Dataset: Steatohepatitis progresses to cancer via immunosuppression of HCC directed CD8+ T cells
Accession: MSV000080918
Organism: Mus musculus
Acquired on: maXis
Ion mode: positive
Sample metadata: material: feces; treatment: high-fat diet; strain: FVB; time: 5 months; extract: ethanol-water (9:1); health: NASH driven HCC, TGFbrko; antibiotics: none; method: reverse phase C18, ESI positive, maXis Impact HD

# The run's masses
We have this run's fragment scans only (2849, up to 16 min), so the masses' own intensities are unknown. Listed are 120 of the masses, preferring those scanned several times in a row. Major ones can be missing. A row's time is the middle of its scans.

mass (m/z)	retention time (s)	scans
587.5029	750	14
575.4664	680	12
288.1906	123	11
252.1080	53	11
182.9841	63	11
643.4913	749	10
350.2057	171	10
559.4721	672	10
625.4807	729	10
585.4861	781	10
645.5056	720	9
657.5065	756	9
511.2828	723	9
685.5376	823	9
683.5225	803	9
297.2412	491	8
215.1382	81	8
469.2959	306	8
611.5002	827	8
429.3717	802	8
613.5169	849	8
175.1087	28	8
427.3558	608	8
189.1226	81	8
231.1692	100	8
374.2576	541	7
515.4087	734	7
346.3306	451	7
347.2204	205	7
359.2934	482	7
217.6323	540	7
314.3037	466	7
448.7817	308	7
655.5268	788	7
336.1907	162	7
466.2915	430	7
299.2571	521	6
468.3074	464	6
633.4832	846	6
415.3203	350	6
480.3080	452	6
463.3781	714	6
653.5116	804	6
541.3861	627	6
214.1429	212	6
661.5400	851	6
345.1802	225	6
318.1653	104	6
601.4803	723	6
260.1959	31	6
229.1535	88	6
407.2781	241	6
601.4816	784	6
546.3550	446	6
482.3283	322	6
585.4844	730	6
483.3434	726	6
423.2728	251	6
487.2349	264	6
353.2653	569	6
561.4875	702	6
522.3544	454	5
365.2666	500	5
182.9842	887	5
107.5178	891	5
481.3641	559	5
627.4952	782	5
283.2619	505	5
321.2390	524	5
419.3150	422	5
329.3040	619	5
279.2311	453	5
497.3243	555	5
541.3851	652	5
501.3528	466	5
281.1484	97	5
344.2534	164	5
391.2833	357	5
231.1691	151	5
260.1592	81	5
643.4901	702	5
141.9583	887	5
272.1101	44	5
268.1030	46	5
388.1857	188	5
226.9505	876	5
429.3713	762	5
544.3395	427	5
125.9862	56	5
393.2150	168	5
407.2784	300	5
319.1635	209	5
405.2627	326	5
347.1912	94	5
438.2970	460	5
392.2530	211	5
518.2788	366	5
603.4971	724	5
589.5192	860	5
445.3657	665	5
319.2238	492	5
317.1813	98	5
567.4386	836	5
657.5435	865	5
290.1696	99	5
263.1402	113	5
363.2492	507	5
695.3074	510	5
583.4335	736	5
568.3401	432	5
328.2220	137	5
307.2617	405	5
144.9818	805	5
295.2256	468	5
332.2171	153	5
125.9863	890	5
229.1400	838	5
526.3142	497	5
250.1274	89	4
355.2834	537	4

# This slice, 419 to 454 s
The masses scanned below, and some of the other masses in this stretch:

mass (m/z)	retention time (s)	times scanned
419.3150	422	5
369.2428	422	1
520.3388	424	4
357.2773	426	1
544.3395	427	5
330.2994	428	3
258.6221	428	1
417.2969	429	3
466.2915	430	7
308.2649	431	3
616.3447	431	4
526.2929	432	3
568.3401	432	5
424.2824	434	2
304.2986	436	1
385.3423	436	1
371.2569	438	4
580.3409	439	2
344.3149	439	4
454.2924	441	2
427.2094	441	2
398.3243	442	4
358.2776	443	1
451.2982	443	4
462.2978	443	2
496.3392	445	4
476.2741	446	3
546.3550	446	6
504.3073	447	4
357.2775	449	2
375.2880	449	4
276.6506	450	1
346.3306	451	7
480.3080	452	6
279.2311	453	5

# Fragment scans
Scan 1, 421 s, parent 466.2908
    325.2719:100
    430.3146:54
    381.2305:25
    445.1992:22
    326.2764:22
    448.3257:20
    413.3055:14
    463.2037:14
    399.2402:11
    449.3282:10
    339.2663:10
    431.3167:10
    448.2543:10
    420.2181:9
lysophosphatidylethanolamine; LPE 17:1; C22H44NO7P; [M+H]+.
Peaks:
325.2719 C20H37O3+
339.2663 C17H40O4P+

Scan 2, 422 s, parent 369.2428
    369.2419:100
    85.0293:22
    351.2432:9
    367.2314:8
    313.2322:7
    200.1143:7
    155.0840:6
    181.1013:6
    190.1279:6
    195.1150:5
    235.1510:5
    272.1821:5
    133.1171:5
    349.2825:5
Fragments with one fitting formula: 85.0293 C4H5O2+.

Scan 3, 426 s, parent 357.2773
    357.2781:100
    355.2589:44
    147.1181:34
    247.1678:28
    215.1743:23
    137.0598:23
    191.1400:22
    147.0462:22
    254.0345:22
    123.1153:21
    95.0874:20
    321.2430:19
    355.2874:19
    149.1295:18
Best ion formula, uncertain: C24H37O2+. A better scan would help confirm this. Some main peaks are unassigned, so the spectrum may be mixed.

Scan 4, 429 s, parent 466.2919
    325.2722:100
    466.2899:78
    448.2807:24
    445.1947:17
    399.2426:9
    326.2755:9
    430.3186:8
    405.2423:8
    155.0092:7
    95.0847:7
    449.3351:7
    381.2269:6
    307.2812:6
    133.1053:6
Fragments are those of a lysophosphatidylethanolamine. Mass fits LPE 17:1, C22H44NO7P, as [M+H]+. Double-bond position and branching are not determined.
Peaks:
95.0847 C7H11+
325.2722 C20H37O3+
405.2423 C20H38O6P+ (loss of C2H7NO)
448.2807 C22H43NO6P+ (loss of H2O)
466.2899 precursor

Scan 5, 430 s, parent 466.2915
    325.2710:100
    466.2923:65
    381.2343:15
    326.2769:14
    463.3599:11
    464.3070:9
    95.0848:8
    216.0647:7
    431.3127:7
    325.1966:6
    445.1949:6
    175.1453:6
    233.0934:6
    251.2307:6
LPE 17:1, C22H44NO7P, [M+H]+; lysophosphatidylethanolamine by its class-specific fragments.
Peaks:
95.0848 C7H11+
233.0934 C10H18O4P+
466.2923 precursor

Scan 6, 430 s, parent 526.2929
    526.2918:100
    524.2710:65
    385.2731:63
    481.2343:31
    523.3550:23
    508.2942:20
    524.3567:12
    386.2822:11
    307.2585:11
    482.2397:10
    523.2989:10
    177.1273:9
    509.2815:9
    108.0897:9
[M+H]+ of LPE 22:6, C27H44NO7P (rule-based lipid annotation). Double-bond position and branching are not determined.
Peaks:
177.1273 C12H17O+
385.2731 C25H37O3+
386.2822 C21H41NO3P+
481.2343 C25H38O7P+ (loss of C2H7N)
526.2918 precursor

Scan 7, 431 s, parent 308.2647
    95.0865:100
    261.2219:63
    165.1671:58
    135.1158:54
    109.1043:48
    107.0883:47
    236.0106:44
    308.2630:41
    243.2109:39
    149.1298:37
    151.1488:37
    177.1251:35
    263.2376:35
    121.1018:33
Fragments with one fitting formula: 95.0865 C7H11+.

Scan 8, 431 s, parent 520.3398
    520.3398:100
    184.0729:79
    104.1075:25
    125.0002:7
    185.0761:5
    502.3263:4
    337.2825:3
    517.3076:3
Fragments are those of a lysophosphatidylcholine. Mass fits LPC 18:2, C26H50NO7P, as [M+H]+.
Peaks:
104.1075 C5H14NO+
125.0002 C2H6O4P+
184.0729 C5H15NO4P+
502.3263 C26H49NO6P+ (loss of H2O)
520.3398 precursor

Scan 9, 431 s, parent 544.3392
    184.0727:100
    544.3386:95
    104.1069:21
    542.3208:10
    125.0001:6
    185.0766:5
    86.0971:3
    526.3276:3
Fragments are those of a lysophosphatidylcholine. Mass fits LPC 20:4, C28H50NO7P, as [M+H]+.
Peaks:
104.1069 C5H14NO+
125.0001 C2H6O4P+
184.0727 C5H15NO4P+
544.3386 precursor

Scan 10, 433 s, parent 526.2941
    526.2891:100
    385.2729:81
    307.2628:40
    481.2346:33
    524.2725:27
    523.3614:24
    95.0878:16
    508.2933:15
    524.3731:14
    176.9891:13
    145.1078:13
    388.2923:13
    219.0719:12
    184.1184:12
Formula only (level 4): ion C27H45NO7P+; adduct uncertain.
Peaks:
307.2628 C20H35O2+
385.2729 C25H37O3+
481.2346 C25H38O7P+ (loss of C2H7N)
526.2891 precursor

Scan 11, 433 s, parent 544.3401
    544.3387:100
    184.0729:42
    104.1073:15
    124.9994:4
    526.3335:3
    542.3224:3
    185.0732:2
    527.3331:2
Fragments are those of a lysophosphatidylcholine. Mass fits LPC 20:4, C28H50NO7P, as [M+H]+.
Peaks:
104.1073 C5H14NO+
124.9994 C2H6O4P+
184.0729 C5H15NO4P+
544.3387 precursor

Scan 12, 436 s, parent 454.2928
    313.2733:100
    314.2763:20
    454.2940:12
lysophosphatidylethanolamine; LPE 16:0; C21H44NO7P; [M+H]+.
Peaks:
313.2733 C19H37O3+
454.2940 precursor

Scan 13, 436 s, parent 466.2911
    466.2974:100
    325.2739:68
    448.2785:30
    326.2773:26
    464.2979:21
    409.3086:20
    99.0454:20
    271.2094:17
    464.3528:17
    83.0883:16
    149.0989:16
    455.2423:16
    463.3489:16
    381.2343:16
lysophosphatidylethanolamine; LPE 17:1; C22H44NO7P; [M+H]+.
Peaks:
325.2739 C20H37O3+
466.2974 precursor

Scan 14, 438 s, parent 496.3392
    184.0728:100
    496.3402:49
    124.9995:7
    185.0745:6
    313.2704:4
Ion formula C24H51NO7P+; adduct and structure open. Class: Glycerophospholipids.
Peaks:
124.9995 C2H6O4P+
184.0728 C5H15NO4P+
496.3402 precursor

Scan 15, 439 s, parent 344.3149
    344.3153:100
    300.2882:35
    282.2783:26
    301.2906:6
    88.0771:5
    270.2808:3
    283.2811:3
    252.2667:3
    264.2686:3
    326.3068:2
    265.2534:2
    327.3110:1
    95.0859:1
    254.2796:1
Likely formula C20H41NO3 ([M+H]+, ion C20H42NO3+).
Chance of each structure for C20H41NO3 [M+H]+:
0.10 4-(hydroxymethyl)-2-methyl-6-tetradecyl-1,3-oxazinan-5-ol, CCCCCCCCCCCCCCC1OC(C)NC(CO)C1O
0.90 something else
Peaks:
264.2686 C18H34N+
265.2534 C18H33O+
270.2808 C17H36NO+ (loss of C3H6O2)
282.2783 C18H36NO+ (loss of C2H6O2)
300.2882 C18H38NO2+ (loss of C2H4O)
326.3068 C20H40NO2+ (loss of H2O)
344.3153 precursor

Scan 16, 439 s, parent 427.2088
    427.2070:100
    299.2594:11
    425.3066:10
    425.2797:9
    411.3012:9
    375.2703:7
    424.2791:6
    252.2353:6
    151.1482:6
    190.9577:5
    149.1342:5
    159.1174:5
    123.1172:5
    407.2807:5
Best ion formula, uncertain: C23H32NaO6+. This ion alone may not settle the call.

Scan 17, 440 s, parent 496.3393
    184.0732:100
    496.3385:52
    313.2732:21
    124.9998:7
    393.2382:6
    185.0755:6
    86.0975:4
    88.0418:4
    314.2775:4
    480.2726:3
Ion formula C24H51NO7P+; adduct and structure open. Class: Glycerophospholipids.
Peaks:
124.9998 C2H6O4P+
184.0732 C5H15NO4P+
313.2732 C19H37O3+
393.2382 C19H38O6P+
496.3385 precursor

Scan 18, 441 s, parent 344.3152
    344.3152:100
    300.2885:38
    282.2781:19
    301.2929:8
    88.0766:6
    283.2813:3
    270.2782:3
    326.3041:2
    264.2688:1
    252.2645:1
Likely formula C20H41NO3 ([M+H]+, ion C20H42NO3+).
Chance of each structure for C20H41NO3 [M+H]+:
0.10 4-(hydroxymethyl)-2-methyl-6-tetradecyl-1,3-oxazinan-5-ol, CCCCCCCCCCCCCCC1OC(C)NC(CO)C1O
0.90 something else
Peaks:
88.0766 C4H10NO+
270.2782 C17H36NO+ (loss of C3H6O2)
282.2781 C18H36NO+ (loss of C2H6O2)
300.2885 C18H38NO2+ (loss of C2H4O)
326.3041 C20H40NO2+ (loss of H2O)
344.3152 precursor

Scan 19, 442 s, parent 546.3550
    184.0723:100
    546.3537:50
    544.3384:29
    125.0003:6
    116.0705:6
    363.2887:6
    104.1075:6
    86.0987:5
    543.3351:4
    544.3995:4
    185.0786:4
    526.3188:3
LPC 20:3, C28H52NO7P, [M+H]+; lysophosphatidylcholine by its class-specific fragments. The chain is known only by its carbons and double bonds.
Peaks:
104.1075 C5H14NO+
116.0705 C5H10NO2+
125.0003 C2H6O4P+
184.0723 C5H15NO4P+
363.2887 C23H39O3+
546.3537 precursor

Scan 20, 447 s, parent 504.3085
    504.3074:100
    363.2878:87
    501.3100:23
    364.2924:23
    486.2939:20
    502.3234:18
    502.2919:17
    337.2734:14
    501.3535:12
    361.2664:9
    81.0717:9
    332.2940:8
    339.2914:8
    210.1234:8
Lipid: LPE 20:3 (C25H46NO7P, [M+H]+).
Peaks:
332.2940 C22H38NO+
337.2734 C21H37O3+
363.2878 C23H39O3+
504.3074 precursor

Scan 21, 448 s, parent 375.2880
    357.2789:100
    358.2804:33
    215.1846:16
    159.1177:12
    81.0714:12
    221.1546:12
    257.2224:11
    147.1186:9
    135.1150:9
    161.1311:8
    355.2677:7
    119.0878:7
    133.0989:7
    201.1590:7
Ion formula C24H39O3+; adduct and structure open. Class: Steroids and steroid derivatives.
Peaks:
159.1177 C12H15+
221.1546 C14H21O2+
357.2789 C24H37O2+ (loss of H2O)

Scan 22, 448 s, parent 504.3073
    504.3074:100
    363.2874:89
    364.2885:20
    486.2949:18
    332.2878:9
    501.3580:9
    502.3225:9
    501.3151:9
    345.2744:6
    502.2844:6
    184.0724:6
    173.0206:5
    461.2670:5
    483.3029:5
Ion formula C25H47NO7P+; adduct and structure open. Class: Glycerophospholipids.
Peaks:
173.0206 C3H10O6P+
184.0724 C5H15NO4P+
363.2874 C23H39O3+
461.2670 C23H42O7P+ (loss of C2H5N)
504.3074 precursor

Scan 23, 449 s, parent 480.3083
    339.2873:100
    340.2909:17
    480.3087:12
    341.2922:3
[M+H]+ of LPE 18:1, C23H46NO7P (rule-based lipid annotation).

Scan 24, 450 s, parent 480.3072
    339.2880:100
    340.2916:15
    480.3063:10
lysophosphatidylethanolamine; LPE 18:1; C23H46NO7P; [M+H]+.
Peaks:
339.2880 C21H39O3+
480.3063 precursor

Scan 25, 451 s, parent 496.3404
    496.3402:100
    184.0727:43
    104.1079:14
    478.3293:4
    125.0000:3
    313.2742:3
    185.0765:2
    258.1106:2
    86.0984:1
lysophosphatidylcholine; LPC 16:0; C24H50NO7P; [M+H]+.
Peaks:
104.1079 C5H14NO+
125.0000 C2H6O4P+
184.0727 C5H15NO4P+
258.1106 C8H21NO6P+
313.2742 C19H37O3+
478.3293 C24H49NO6P+ (loss of H2O)
496.3402 precursor

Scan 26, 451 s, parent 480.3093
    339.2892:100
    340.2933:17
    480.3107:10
lysophosphatidylethanolamine; LPE 18:1; C23H46NO7P; [M+H]+.
Peaks:
339.2892 C21H39O3+
480.3107 precursor

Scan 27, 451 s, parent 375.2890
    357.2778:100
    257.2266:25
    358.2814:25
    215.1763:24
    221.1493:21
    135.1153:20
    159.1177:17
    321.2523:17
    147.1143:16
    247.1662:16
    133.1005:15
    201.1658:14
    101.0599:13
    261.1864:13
Ion formula C24H39O3+; adduct and structure open. Class: Steroids and steroid derivatives.
Peaks:
101.0599 C5H9O2+
133.1005 C10H13+
159.1177 C12H15+
257.2266 C19H29+
261.1864 C17H25O2+
357.2778 C24H37O2+ (loss of H2O)

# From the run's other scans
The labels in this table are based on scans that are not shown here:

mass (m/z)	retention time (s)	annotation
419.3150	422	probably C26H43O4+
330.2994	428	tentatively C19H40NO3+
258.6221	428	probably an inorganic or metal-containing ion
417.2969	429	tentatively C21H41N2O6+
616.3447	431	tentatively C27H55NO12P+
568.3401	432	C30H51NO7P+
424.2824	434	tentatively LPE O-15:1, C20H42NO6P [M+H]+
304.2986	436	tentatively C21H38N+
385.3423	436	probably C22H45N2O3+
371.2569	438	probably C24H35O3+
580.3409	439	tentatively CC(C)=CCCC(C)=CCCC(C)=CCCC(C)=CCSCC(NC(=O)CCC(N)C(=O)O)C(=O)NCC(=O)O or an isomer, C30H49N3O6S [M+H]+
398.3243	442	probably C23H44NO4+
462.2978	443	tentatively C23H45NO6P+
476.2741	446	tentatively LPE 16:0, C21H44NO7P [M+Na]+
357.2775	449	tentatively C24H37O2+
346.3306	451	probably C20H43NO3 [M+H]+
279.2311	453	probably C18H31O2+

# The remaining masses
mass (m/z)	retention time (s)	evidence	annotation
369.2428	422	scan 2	unknown
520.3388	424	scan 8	LPC 18:2, C26H50NO7P [M+H]+
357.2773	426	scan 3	tentatively C24H37O2+ (the spectrum may be mixed)
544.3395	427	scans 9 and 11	LPC 20:4, C28H50NO7P [M+H]+
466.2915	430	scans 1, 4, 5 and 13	LPE 17:1, C22H44NO7P [M+H]+
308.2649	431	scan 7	unknown
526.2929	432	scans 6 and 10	LPE 22:6, C27H44NO7P [M+H]+
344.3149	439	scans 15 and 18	probably C20H41NO3 [M+H]+
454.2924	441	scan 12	LPE 16:0, C21H44NO7P [M+H]+
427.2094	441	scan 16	tentatively C23H32NaO6+
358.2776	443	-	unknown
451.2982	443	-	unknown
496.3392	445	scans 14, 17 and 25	LPC 16:0, C24H50NO7P [M+H]+
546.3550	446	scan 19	LPC 20:3, C28H52NO7P [M+H]+
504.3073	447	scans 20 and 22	LPE 20:3, C25H46NO7P [M+H]+
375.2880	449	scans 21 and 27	C24H39O3+
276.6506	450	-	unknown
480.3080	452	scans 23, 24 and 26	LPE 18:1, C23H46NO7P [M+H]+